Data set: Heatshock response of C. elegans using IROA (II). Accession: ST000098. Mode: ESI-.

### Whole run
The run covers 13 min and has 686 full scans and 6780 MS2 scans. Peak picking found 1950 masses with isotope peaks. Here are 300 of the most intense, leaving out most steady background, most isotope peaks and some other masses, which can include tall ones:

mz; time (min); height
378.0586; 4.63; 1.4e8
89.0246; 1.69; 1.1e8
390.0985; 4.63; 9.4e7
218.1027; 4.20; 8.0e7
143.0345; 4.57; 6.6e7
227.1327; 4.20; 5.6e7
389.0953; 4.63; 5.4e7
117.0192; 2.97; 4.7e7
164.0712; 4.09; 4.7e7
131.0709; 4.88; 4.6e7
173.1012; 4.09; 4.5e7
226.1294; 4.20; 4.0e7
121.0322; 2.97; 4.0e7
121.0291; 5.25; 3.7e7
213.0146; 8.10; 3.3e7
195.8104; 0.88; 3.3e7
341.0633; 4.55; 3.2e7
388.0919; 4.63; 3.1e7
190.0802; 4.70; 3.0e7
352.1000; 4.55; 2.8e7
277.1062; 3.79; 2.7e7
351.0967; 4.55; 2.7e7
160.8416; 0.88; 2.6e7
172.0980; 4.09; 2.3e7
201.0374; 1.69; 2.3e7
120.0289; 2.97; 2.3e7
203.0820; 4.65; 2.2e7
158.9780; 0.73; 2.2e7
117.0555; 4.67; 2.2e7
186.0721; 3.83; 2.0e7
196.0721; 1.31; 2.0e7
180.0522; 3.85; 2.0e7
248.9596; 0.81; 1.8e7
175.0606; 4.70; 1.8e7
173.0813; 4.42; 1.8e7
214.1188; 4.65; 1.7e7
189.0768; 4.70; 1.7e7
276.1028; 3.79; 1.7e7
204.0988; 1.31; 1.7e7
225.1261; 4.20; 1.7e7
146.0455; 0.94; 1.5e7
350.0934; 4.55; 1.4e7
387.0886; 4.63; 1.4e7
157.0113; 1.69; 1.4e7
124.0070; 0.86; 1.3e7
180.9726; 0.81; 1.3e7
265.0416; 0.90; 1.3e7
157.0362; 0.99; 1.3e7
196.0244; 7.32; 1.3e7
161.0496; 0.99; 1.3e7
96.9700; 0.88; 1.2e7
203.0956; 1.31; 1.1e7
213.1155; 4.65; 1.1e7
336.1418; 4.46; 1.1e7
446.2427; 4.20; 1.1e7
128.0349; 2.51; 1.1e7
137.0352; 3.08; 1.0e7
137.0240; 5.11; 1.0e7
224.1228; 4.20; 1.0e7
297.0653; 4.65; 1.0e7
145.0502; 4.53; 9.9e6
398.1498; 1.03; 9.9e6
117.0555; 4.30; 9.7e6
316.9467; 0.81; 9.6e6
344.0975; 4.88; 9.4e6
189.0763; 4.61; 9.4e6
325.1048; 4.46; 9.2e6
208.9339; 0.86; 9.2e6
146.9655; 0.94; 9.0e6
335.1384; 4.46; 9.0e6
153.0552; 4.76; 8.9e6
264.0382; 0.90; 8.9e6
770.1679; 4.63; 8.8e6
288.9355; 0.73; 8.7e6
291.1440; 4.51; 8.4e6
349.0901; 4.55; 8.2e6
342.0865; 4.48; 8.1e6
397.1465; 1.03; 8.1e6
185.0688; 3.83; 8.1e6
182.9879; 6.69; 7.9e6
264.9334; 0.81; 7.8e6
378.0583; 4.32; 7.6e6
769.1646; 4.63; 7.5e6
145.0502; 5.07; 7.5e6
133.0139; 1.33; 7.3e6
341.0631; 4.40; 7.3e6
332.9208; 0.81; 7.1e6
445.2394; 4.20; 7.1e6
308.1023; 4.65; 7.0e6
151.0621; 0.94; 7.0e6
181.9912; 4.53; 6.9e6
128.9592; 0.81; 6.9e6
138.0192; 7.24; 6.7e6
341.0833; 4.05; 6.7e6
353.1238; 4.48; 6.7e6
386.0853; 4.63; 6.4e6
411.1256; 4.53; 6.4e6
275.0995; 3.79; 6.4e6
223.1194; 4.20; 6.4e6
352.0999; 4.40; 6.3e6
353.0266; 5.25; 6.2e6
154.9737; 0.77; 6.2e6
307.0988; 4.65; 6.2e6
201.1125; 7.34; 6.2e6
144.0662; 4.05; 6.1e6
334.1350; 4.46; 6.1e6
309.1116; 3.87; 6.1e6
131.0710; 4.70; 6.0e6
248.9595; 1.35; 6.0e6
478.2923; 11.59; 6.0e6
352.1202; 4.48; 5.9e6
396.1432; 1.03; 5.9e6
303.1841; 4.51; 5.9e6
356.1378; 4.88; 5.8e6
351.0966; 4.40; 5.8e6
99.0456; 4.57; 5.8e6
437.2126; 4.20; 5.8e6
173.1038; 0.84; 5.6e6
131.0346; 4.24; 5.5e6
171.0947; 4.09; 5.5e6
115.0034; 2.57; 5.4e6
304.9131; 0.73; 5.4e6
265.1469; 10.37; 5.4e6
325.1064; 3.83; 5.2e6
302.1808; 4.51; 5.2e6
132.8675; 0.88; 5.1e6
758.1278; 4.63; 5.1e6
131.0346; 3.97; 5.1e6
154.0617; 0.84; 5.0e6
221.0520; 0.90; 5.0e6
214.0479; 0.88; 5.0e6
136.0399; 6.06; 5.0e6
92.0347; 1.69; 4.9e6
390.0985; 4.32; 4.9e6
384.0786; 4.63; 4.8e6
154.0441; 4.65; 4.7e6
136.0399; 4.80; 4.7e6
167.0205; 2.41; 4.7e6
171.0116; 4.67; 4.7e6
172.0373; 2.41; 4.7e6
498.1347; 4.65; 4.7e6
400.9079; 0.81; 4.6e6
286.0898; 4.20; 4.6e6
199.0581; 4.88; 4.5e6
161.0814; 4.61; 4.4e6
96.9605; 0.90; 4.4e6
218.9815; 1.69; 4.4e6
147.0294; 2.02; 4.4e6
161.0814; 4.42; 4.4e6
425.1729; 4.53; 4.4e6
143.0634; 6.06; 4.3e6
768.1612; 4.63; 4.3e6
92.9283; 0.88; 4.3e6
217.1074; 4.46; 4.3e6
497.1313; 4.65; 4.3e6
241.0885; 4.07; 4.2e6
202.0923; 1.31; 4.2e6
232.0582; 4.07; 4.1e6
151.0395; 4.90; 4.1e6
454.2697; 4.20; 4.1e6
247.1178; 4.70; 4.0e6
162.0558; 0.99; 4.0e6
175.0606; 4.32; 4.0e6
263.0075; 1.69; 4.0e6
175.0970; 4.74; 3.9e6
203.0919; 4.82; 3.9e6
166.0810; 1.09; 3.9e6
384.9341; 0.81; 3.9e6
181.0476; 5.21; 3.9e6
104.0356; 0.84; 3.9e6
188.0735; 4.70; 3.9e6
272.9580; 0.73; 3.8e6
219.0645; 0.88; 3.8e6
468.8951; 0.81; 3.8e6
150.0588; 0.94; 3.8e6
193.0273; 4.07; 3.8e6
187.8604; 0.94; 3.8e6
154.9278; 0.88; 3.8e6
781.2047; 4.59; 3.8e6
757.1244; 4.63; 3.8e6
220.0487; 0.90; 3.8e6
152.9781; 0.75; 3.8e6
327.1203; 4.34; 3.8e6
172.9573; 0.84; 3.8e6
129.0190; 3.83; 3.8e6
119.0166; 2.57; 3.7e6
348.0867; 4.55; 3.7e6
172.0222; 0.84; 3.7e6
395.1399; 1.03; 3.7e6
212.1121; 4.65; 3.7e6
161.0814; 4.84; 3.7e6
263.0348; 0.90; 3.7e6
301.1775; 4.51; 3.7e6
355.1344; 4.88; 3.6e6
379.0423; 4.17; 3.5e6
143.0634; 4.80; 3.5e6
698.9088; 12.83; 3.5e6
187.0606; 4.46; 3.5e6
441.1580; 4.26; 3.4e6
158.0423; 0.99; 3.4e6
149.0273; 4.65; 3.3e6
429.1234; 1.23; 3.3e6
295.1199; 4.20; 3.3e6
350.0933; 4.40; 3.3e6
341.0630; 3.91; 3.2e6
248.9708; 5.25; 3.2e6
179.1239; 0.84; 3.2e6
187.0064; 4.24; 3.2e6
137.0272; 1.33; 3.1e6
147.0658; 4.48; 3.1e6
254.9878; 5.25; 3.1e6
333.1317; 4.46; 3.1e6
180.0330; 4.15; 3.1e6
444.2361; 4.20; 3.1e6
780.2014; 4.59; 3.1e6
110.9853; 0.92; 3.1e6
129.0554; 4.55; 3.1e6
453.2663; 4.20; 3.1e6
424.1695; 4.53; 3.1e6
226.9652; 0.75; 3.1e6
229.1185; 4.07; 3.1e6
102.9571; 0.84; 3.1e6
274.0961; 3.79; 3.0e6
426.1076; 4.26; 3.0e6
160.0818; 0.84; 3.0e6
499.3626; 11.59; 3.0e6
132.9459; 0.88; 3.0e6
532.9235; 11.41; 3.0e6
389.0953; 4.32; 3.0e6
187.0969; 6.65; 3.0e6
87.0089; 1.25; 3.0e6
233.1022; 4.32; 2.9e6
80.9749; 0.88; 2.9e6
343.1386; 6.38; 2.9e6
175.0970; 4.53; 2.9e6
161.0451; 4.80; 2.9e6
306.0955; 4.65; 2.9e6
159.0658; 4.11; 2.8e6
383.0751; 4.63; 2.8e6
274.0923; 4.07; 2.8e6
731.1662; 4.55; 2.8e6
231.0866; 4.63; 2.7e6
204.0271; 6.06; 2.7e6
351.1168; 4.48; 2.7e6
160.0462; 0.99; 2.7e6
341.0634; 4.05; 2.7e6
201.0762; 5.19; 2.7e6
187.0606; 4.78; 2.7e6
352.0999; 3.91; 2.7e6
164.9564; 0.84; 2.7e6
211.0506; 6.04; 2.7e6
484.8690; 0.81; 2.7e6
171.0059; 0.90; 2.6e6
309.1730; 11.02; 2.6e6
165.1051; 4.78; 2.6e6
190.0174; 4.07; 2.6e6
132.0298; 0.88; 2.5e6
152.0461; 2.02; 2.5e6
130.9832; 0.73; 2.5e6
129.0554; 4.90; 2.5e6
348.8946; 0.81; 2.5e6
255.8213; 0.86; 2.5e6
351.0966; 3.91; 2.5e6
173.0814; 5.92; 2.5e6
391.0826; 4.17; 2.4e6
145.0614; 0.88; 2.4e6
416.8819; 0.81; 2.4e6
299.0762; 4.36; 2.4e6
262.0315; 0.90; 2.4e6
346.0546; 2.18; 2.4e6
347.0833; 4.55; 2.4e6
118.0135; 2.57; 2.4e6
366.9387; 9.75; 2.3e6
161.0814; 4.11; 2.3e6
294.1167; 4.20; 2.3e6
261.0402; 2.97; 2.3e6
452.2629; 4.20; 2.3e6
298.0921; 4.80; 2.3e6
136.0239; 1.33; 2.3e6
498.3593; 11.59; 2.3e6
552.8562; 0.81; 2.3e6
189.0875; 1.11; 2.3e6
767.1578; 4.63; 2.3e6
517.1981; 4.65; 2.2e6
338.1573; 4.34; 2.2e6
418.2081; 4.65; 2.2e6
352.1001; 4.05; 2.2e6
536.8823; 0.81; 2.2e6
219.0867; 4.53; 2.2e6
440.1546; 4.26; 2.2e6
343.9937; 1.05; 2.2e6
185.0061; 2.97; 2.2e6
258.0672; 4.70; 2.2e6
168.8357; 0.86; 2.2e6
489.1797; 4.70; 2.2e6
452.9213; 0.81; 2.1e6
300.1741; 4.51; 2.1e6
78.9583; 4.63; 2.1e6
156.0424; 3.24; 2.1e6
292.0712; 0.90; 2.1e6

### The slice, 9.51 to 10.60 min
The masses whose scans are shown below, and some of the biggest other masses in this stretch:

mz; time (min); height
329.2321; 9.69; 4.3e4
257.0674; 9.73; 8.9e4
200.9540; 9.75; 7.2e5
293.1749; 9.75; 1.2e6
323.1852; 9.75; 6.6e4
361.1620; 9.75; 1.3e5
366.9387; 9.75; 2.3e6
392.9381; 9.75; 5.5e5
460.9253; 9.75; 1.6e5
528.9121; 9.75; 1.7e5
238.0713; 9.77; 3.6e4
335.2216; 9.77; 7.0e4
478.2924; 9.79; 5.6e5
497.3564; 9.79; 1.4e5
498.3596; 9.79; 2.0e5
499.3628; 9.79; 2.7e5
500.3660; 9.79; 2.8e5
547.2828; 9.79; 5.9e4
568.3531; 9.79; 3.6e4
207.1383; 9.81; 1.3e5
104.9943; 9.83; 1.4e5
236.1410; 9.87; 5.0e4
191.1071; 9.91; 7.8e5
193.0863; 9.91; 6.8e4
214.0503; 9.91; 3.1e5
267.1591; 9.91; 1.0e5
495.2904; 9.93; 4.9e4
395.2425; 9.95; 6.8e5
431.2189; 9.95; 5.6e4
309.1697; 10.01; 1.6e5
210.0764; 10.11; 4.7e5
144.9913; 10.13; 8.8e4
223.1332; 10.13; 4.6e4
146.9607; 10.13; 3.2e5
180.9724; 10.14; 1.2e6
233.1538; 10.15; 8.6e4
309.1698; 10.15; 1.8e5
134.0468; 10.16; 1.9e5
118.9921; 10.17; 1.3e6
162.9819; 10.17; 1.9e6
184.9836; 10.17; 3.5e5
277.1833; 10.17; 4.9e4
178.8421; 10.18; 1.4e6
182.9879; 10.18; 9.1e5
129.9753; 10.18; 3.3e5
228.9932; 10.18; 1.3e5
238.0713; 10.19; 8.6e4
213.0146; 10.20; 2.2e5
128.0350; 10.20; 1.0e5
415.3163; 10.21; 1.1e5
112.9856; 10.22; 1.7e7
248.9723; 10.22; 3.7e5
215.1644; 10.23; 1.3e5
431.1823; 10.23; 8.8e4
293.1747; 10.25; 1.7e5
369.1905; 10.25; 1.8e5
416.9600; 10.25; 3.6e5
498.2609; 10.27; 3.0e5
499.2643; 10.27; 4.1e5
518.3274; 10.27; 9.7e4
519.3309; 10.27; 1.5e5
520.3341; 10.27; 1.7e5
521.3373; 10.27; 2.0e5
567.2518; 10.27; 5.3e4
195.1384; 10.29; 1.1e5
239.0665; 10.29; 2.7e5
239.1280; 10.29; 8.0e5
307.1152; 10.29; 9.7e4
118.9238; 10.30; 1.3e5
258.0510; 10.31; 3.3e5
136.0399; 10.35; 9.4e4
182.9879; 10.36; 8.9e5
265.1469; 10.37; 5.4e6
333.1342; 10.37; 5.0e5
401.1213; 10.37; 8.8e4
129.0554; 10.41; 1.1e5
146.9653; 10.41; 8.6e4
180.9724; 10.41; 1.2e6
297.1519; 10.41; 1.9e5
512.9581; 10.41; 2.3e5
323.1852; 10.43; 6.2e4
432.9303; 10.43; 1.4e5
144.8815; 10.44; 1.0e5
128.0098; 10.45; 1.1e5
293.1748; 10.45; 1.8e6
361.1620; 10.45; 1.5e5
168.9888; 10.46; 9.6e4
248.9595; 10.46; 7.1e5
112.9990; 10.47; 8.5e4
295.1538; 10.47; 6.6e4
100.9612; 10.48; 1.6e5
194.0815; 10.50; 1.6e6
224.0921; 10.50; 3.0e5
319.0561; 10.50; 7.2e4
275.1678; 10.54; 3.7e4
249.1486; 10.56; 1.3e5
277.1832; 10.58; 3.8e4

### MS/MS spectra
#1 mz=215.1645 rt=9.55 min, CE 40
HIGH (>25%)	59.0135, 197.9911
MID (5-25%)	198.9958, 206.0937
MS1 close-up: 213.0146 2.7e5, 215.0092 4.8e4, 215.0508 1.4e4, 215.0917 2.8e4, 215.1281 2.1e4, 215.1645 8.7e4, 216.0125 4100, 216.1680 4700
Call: Ion formula C12H23O3-; adduct and structure open.
Peak assignments: 59.0135 = C2H3O2-

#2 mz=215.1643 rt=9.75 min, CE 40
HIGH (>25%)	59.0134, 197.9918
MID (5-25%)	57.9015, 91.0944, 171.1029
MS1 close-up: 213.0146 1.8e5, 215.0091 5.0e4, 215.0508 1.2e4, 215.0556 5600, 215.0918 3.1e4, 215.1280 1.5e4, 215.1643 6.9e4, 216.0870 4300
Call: Ion formula C12H23O3-; adduct and structure open.
Peak assignments: 59.0134 = C2H3O2-; 171.1029 = C9H15O3- (C3H8 lost)

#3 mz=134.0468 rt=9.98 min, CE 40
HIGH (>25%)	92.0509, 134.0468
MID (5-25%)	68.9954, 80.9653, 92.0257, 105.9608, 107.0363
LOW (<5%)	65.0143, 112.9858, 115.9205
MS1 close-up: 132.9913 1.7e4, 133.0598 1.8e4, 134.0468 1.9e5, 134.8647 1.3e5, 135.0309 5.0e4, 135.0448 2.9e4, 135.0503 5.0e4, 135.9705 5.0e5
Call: Mass differences fit HCN to 107.0363. No confident formula. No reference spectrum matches.

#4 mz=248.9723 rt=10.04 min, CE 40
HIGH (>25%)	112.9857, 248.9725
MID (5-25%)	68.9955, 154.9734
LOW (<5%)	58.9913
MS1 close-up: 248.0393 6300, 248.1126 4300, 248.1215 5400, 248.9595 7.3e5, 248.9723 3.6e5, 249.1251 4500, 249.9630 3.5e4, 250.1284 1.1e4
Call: Likely inorganic or metal-containing ion. The spectrum may be mixed.

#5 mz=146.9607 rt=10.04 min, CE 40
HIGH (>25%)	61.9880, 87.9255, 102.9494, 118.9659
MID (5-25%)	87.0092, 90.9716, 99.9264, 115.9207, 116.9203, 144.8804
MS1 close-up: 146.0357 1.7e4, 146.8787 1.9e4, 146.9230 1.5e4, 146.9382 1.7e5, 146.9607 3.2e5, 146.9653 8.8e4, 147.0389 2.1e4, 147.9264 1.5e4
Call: Likely inorganic or metal-containing ion. The spectrum may be mixed.

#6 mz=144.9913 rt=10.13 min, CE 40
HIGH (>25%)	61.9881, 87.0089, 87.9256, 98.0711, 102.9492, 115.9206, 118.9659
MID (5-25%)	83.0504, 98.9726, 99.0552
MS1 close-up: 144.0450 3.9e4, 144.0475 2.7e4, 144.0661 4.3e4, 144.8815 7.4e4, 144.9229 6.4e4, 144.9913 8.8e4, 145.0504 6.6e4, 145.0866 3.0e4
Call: No confident formula. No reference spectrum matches. The spectrum may be mixed.

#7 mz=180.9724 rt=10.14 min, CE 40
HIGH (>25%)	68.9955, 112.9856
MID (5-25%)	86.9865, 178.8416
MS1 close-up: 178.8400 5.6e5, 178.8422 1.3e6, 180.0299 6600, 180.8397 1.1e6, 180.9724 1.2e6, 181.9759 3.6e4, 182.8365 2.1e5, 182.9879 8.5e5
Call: Likely Trifluoroacetic acid, O=C(O)C(F)(F)F (C2HF3O2, [M-H+HCOONa]-). Likely class: Carboxylic acids and derivatives. Another ion of the same compound would help confirm this. The spectrum may be mixed.
Peak assignments: 68.9955 = CF3-; 86.9865 = CHFNaO2- (C2F2O2 lost); 112.9856 = C2F3O2- (CHNaO2 lost)

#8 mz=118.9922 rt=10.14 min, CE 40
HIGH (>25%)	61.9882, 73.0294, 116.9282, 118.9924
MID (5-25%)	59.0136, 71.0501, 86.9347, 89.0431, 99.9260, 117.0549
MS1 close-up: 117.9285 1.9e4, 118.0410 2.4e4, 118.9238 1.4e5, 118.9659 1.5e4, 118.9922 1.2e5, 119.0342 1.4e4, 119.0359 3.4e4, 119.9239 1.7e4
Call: No confident formula. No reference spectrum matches. The spectrum may be mixed.

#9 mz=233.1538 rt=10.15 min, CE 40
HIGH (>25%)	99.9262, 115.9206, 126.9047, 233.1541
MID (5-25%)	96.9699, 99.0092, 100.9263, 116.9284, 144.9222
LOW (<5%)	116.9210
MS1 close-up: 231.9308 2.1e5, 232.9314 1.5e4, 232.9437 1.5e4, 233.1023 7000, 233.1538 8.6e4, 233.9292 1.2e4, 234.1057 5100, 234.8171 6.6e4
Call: Best ion formula, uncertain: C15H21O2-. Some main peaks are unassigned, so the spectrum may be mixed.

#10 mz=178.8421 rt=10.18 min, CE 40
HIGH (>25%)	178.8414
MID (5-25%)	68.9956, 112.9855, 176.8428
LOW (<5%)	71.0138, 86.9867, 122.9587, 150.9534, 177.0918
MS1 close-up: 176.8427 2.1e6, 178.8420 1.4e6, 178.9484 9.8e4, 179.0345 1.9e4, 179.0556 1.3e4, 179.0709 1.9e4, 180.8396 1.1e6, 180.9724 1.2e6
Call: Likely inorganic or metal-containing ion.

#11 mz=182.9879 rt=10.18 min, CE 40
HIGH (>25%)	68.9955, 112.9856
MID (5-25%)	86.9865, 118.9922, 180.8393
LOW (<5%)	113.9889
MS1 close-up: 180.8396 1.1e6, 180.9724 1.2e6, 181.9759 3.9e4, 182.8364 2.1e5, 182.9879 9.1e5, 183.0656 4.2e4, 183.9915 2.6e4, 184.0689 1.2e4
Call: Ion formula C3HF6O2-; adduct and structure open. Likely class: Organooxygen compounds.
Peak assignments: 68.9955 = CF3-; 112.9856 = C2F3O2- (CHF3 lost); 118.9922 = C2F5- (CHFO2 lost)

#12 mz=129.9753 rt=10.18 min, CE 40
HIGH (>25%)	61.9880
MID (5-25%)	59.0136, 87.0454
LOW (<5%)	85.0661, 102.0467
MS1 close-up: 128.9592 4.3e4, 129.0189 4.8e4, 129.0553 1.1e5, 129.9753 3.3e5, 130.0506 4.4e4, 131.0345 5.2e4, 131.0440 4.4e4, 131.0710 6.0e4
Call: No confident formula. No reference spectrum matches.

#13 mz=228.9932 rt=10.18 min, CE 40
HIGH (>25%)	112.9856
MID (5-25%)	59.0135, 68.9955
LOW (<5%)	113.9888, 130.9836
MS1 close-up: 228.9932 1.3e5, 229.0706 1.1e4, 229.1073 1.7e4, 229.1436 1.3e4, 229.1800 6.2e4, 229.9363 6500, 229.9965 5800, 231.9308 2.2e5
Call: Ion formula C4H3F6O4-; adduct and structure open. Likely class: Organooxygen compounds.
Peak assignments: 59.0135 = C2H3O2-; 68.9955 = CF3-; 112.9856 = C2F3O2-

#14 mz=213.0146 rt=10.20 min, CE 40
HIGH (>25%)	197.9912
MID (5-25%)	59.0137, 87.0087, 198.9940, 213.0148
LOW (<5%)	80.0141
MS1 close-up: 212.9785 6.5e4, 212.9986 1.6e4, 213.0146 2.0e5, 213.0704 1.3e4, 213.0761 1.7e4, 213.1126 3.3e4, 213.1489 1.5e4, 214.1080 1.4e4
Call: Likely formula C7H6N2O6 ([M-H]-, ion C7H5N2O6-).
Peak assignments: 87.0087 = C3H3O3-; 213.0148 = C7H5N2O6- precursor
Candidates for C7H6N2O6 [M-H]-, with the chance of each: 0.10 2-Methoxy-4,6-dinitrophenol, COc1cc([N+](=O)[O-])cc([N+](=O)[O-])c1O; 0.06 3,5-dinitroguaiacol, COc1c(O)cc([N+](=O)[O-])cc1[N+](=O)[O-]; 0.04 2-methoxy-3,4-dinitrophenol, COc1c(O)ccc([N+](=O)[O-])c1[N+](=O)[O-]; 0.80 something else

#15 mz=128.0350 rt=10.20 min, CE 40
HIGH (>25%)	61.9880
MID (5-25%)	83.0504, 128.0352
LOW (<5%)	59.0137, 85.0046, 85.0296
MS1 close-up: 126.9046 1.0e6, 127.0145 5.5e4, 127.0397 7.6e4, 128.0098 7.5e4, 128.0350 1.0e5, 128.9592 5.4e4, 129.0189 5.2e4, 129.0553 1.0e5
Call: Ion formula C5H6NO3-; adduct and structure open.
Peak assignments: 59.0137 = C2H3O2- (C3H3NO lost); 85.0296 = C4H5O2- (HNCO lost); 128.0352 = C5H6NO3- precursor

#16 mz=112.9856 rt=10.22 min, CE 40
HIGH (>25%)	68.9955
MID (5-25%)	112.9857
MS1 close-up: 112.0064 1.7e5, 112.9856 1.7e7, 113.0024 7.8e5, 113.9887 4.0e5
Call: Ion formula C2F3O2-; adduct and structure open. Likely class: Carboxylic acids and derivatives. Possibly formed in the source.
Peak assignments: 68.9955 = CF3- (CO2 lost); 112.9857 = C2F3O2- precursor

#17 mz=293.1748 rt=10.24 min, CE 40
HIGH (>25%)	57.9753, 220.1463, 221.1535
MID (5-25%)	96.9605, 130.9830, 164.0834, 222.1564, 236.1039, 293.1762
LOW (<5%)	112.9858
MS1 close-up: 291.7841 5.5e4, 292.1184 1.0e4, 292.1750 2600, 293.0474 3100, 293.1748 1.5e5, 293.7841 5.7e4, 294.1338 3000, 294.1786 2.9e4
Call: Likely formula C17H26O4 ([M-H]-, ion C17H25O4-).
Peak assignments: 220.1463 = C14H20O2-•; 221.1535 = C14H21O2- (C3H4O2 lost); 293.1762 = C17H25O4- precursor

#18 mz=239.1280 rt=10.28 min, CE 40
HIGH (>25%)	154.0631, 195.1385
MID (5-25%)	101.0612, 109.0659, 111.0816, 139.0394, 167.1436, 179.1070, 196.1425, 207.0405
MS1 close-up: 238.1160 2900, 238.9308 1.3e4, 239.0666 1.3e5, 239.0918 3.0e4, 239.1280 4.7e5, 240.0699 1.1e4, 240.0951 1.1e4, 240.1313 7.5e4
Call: Likely formula C13H20O4 ([M-H]-, ion C13H19O4-).
Peak assignments: 101.0612 = C5H9O2-; 109.0659 = C7H9O-; 111.0816 = C7H11O-; 139.0394 = C7H7O3-; 154.0631 = C8H10O3-•; 167.1436 = C11H19O- (C2O3 lost); 179.1070 = C11H15O2- (C2H4O2 lost); 195.1385 = C12H19O2- (CO2 lost)
Candidates for C13H20O4 [M-H]-, with the chance of each: 0.07 CC(C)CC(=O)C1=C(O)C(CC(C)C)OC1=O; 0.07 CC(C)(C)C(=O)C1(O)OC(=O)C=C1C(C)(C)C (in silico); 0.86 something else

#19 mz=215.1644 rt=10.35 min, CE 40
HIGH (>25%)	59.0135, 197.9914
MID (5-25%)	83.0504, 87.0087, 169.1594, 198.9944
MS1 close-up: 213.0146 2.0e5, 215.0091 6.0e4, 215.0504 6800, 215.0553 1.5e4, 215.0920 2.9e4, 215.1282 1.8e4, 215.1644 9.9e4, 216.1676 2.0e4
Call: Ion formula C12H23O3-; adduct and structure open.
Peak assignments: 59.0135 = C2H3O2-; 83.0504 = C5H7O-; 87.0087 = C3H3O3-; 169.1594 = C11H21O- (CH2O2 lost)

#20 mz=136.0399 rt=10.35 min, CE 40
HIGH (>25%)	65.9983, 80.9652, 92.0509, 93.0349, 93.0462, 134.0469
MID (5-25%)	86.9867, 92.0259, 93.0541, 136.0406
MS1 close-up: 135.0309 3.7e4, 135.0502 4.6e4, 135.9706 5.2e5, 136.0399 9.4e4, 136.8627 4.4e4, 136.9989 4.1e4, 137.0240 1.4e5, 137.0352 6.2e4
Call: Mass differences fit HNCO to 93.0349, CO2 to 92.0509. No confident formula. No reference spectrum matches. The spectrum may be mixed.

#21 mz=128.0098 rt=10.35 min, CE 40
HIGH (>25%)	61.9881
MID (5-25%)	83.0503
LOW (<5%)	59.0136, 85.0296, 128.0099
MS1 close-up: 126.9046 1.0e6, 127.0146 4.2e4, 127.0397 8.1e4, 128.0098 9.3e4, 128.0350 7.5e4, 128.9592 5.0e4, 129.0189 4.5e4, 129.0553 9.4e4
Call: Ion formula C3H2N3O3-; adduct and structure open.

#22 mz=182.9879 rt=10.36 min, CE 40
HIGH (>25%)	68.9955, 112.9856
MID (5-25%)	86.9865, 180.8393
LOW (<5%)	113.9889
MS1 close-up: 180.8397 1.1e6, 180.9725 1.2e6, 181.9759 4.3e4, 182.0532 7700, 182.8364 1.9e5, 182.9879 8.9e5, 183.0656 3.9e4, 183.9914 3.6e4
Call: Ion formula C3HF6O2-; adduct and structure open. Likely class: Organooxygen compounds.
Peak assignments: 68.9955 = CF3-; 112.9856 = C2F3O2- (CHF3 lost)

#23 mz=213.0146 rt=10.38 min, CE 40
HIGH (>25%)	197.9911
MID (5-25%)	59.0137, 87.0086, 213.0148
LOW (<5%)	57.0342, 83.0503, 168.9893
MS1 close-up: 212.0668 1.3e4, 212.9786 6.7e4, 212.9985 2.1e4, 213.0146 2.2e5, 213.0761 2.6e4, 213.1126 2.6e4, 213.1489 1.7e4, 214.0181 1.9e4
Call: Likely formula C7H6N2O6 ([M-H]-, ion C7H5N2O6-).
Peak assignments: 87.0086 = C3H3O3-; 213.0148 = C7H5N2O6- precursor
Candidates for C7H6N2O6 [M-H]-, with the chance of each: 0.10 2-Methoxy-4,6-dinitrophenol, COc1cc([N+](=O)[O-])cc([N+](=O)[O-])c1O; 0.06 3,5-dinitroguaiacol, COc1c(O)cc([N+](=O)[O-])cc1[N+](=O)[O-]; 0.04 2-methoxy-3,4-dinitrophenol, COc1c(O)ccc([N+](=O)[O-])c1[N+](=O)[O-]; 0.80 something else

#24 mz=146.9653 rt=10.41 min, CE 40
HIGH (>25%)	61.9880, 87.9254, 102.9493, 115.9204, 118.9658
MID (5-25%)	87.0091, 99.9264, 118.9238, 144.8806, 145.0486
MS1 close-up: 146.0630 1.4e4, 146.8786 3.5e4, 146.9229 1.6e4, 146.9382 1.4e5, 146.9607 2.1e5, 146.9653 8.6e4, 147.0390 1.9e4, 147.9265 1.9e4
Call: Likely inorganic or metal-containing ion. The spectrum may be mixed.

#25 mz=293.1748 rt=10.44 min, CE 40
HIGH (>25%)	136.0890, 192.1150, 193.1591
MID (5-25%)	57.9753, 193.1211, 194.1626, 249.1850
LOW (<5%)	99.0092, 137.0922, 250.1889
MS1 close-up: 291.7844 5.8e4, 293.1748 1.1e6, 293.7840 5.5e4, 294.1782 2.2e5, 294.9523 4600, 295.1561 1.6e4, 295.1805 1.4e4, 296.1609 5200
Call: Ion formula C17H25O4-; adduct and structure open.
Peak assignments: 99.0092 = C4H3O3-; 136.0890 = C9H12O-•; 192.1150 = C12H16O2-•; 193.1591 = C13H21O-; 249.1850 = C16H25O2- (CO2 lost)

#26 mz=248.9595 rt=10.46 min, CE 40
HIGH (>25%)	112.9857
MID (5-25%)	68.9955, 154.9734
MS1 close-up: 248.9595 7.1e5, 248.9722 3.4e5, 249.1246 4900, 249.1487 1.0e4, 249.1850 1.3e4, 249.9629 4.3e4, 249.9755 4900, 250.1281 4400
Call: Likely inorganic or metal-containing ion.

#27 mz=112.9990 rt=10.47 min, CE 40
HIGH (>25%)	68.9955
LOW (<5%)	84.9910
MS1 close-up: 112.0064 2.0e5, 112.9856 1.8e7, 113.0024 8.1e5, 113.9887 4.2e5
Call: Likely formula C3H2N2O3 ([M-H]-, ion C3HN2O3-). Some main peaks are unassigned, so the spectrum may be mixed. The spectrum may be mixed.

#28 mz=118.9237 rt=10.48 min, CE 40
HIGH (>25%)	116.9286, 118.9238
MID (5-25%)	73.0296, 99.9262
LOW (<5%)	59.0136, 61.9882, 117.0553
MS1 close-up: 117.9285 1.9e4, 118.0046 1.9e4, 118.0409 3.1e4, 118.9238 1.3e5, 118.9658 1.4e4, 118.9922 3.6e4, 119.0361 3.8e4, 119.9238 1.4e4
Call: Likely inorganic or metal-containing ion.

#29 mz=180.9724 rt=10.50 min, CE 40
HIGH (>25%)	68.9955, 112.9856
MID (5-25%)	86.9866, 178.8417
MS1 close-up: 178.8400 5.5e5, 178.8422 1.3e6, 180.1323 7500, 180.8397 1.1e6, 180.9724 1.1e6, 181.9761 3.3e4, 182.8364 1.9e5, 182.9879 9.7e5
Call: Likely Trifluoroacetic acid, O=C(O)C(F)(F)F (C2HF3O2, [M-H+HCOONa]-). Likely class: Carboxylic acids and derivatives. Another ion of the same compound would help confirm this. The spectrum may be mixed.
Peak assignments: 68.9955 = CF3-; 86.9866 = CHFNaO2- (C2F2O2 lost); 112.9856 = C2F3O2- (CHNaO2 lost)

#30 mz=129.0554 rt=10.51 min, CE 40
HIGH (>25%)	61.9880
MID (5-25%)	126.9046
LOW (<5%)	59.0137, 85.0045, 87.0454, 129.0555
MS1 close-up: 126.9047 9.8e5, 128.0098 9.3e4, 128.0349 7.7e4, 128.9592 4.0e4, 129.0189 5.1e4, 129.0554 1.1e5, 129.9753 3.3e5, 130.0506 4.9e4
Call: Ion formula C6H9O3-; adduct and structure open. Some main peaks are unassigned, so the spectrum may be mixed. The spectrum may be mixed.

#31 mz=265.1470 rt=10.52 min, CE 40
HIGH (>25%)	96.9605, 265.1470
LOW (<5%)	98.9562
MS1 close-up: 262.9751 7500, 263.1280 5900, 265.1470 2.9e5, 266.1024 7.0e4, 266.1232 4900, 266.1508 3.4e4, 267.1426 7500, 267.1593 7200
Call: [M-H]- of C12H26O4S; a weak lead is Dodecyl sulfate, CCCCCCCCCCCCOS(=O)(=O)O or something close to it. Likely class: Organic sulfuric acids and derivatives.
Peak assignments: 96.9605 = HO4S-; 265.1470 = C12H25O4S- precursor

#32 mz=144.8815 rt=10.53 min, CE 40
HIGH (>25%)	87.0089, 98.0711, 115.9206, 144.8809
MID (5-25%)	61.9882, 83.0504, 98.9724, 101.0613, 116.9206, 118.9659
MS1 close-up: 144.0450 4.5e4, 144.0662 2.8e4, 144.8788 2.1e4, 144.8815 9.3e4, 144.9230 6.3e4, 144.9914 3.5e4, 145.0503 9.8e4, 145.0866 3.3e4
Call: No confident formula. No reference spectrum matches. The spectrum may be mixed.

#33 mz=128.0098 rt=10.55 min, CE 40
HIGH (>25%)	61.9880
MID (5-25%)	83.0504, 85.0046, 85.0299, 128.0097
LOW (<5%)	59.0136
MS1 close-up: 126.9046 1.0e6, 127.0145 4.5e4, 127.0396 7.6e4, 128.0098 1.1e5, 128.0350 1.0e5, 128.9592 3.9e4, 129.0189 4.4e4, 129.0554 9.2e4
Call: Ion formula C3H2N3O3-; adduct and structure open.
Peak assignments: 85.0046 = C2HN2O2- (HNCO lost); 128.0097 = C3H2N3O3- precursor

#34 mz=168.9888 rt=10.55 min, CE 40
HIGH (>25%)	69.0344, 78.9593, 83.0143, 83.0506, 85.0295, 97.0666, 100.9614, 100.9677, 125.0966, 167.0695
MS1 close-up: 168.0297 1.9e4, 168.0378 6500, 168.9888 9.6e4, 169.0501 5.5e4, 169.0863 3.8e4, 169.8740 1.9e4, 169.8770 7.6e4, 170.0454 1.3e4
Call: No confident formula. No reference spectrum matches. The spectrum may be mixed.

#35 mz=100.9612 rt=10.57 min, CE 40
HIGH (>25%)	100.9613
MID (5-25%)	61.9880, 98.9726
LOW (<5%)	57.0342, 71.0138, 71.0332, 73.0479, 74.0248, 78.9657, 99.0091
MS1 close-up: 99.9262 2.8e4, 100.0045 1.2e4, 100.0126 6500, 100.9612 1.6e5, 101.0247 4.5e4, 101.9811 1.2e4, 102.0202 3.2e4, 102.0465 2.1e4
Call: No confident formula. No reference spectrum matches.

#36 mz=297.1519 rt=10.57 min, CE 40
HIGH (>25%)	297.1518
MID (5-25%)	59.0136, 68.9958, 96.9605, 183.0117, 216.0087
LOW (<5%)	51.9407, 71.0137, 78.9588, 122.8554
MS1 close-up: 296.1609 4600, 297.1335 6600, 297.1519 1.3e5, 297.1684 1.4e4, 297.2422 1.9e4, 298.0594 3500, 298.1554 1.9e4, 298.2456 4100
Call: No confident formula. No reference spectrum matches.

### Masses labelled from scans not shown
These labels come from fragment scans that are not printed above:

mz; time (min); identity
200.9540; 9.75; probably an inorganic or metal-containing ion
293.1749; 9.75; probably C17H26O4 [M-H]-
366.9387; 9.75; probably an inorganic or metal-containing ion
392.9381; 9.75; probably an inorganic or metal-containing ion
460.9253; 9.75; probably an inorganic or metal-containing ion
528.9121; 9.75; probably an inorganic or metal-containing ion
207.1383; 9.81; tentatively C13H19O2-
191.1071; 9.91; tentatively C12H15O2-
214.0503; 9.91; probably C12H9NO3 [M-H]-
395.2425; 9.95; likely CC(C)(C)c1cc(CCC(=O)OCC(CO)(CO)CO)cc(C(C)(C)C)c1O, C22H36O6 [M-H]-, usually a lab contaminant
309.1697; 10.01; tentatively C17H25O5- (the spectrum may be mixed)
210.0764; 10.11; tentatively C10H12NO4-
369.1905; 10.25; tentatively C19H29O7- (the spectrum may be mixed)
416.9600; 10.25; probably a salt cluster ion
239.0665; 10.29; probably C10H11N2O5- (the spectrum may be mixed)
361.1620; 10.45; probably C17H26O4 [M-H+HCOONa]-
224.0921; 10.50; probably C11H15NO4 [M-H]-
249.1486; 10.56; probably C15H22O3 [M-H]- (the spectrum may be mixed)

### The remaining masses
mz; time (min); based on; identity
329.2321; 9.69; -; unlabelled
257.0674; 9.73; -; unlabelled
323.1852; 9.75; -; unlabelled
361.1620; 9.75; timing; probably [M-H+HCOONa]- of the molecule that gives 293.1749 (C17H26O4)
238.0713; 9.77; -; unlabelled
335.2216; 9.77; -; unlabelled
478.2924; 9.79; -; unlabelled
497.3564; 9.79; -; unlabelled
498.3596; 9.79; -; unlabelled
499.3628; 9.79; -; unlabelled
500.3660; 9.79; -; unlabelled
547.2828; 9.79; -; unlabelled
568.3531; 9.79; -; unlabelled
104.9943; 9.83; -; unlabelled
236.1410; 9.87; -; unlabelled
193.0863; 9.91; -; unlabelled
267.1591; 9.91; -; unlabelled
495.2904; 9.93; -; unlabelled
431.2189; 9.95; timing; probably [M+Cl]- of the molecule that gives 395.2425 (C22H36O6), usually a lab contaminant
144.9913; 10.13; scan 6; unlabelled
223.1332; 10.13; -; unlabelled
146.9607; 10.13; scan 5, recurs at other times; probably an inorganic or metal-containing ion (perhaps background, or a peak's tail)
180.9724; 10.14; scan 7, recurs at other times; likely Trifluoroacetic acid, C2HF3O2 [M-H+HCOONa]- (the spectrum may be mixed), usually a lab contaminant (perhaps background, or a peak's tail)
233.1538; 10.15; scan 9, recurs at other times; tentatively C15H21O2- (the spectrum may be mixed) (perhaps background, or a peak's tail)
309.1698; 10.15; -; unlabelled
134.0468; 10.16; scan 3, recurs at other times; unlabelled (perhaps background, or a peak's tail)
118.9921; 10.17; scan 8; unlabelled
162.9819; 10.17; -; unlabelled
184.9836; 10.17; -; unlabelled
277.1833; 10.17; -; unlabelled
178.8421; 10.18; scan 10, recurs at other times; probably an inorganic or metal-containing ion (perhaps background, or a peak's tail)
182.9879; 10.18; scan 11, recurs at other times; C3HF6O2- (perhaps background, or a peak's tail)
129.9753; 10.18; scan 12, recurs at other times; unlabelled (perhaps background, or a peak's tail)
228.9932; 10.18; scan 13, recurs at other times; C4H3F6O4- (perhaps background, or a peak's tail)
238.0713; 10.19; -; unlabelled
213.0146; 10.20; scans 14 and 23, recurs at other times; probably C7H6N2O6 [M-H]- (perhaps background, or a peak's tail)
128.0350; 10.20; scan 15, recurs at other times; C5H6NO3- (perhaps background, or a peak's tail)
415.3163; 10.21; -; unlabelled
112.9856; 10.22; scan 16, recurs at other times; C2F3O2- (perhaps background, or a peak's tail)
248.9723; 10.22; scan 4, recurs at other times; probably an inorganic or metal-containing ion (perhaps background, or a peak's tail)
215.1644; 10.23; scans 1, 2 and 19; C12H23O3-
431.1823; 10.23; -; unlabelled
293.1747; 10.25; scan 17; probably C17H26O4 [M-H]-
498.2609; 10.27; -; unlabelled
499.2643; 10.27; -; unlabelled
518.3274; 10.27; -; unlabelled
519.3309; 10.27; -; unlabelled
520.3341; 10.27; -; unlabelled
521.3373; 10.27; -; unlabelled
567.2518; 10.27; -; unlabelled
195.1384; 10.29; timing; probably an in-source fragment of the molecule that gives 239.1280 (C13H20O4)
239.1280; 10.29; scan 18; probably C13H20O4 [M-H]-
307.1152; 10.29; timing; probably [M-H+HCOONa]- of the molecule that gives 239.1280 (C13H20O4)
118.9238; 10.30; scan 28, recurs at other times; probably an inorganic or metal-containing ion (perhaps background, or a peak's tail)
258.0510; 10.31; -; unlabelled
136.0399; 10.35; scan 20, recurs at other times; unlabelled (perhaps background, or a peak's tail)
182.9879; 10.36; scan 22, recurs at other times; C3HF6O2- (perhaps background, or a peak's tail)
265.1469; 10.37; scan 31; tentatively Dodecyl sulfate or an isomer, C12H26O4S [M-H]-, usually a lab contaminant
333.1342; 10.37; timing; probably [M-H+HCOONa]- of the molecule that gives 265.1469 (tentatively Dodecyl sulfate or an isomer), usually a lab contaminant
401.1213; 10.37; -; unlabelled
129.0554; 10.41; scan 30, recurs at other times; probably C6H9O3- (the spectrum may be mixed) (perhaps background, or a peak's tail)
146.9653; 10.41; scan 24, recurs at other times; probably an inorganic or metal-containing ion (perhaps background, or a peak's tail)
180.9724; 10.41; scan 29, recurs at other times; likely Trifluoroacetic acid, C2HF3O2 [M-H+HCOONa]- (the spectrum may be mixed), usually a lab contaminant (perhaps background, or a peak's tail)
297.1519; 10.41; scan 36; unlabelled
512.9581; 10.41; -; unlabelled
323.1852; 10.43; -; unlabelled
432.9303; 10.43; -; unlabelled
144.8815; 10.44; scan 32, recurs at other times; unlabelled (perhaps background, or a peak's tail)
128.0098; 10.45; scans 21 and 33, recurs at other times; C3H2N3O3- (perhaps background, or a peak's tail)
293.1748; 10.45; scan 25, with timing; probably [M-H]- of the molecule that gives 361.1620 (C17H26O4)
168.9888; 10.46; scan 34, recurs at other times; unlabelled (perhaps background, or a peak's tail)
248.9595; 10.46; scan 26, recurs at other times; probably an inorganic or metal-containing ion (perhaps background, or a peak's tail)
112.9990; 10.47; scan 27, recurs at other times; probably C3H2N2O3 [M-H]- (the spectrum may be mixed) (perhaps background, or a peak's tail)
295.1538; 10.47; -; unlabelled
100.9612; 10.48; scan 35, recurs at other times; unlabelled (perhaps background, or a peak's tail)
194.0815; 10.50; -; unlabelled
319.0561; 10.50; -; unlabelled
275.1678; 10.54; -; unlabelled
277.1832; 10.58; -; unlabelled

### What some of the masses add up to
- At 9.75 min, 2 masses probably come from one molecule, C17H26O4: 293.1749 [M-H]- and 361.1620 [M-H+HCOONa]-.
- At 9.95 min, 2 masses probably come from one molecule, likely CC(C)(C)c1cc(CCC(=O)OCC(CO)(CO)CO)cc(C(C)(C)C)c1O (C22H36O6), usually a lab contaminant: 395.2425 [M-H]- and 431.2189 [M+Cl]-.
- At 10.29 min, 3 masses probably come from one molecule, C13H20O4: 239.1280 [M-H]-, 307.1152 [M-H+HCOONa]- and 195.1384 fragment.
- At 10.37 min, 2 masses probably come from one molecule, tentatively Dodecyl sulfate or an isomer (C12H26O4S), usually a lab contaminant: 265.1469 [M-H]- and 333.1342 [M-H+HCOONa]-.
- At 10.45 min, 2 masses probably come from one molecule, C17H26O4: 361.1620 [M-H+HCOONa]- and 293.1748 [M-H]-.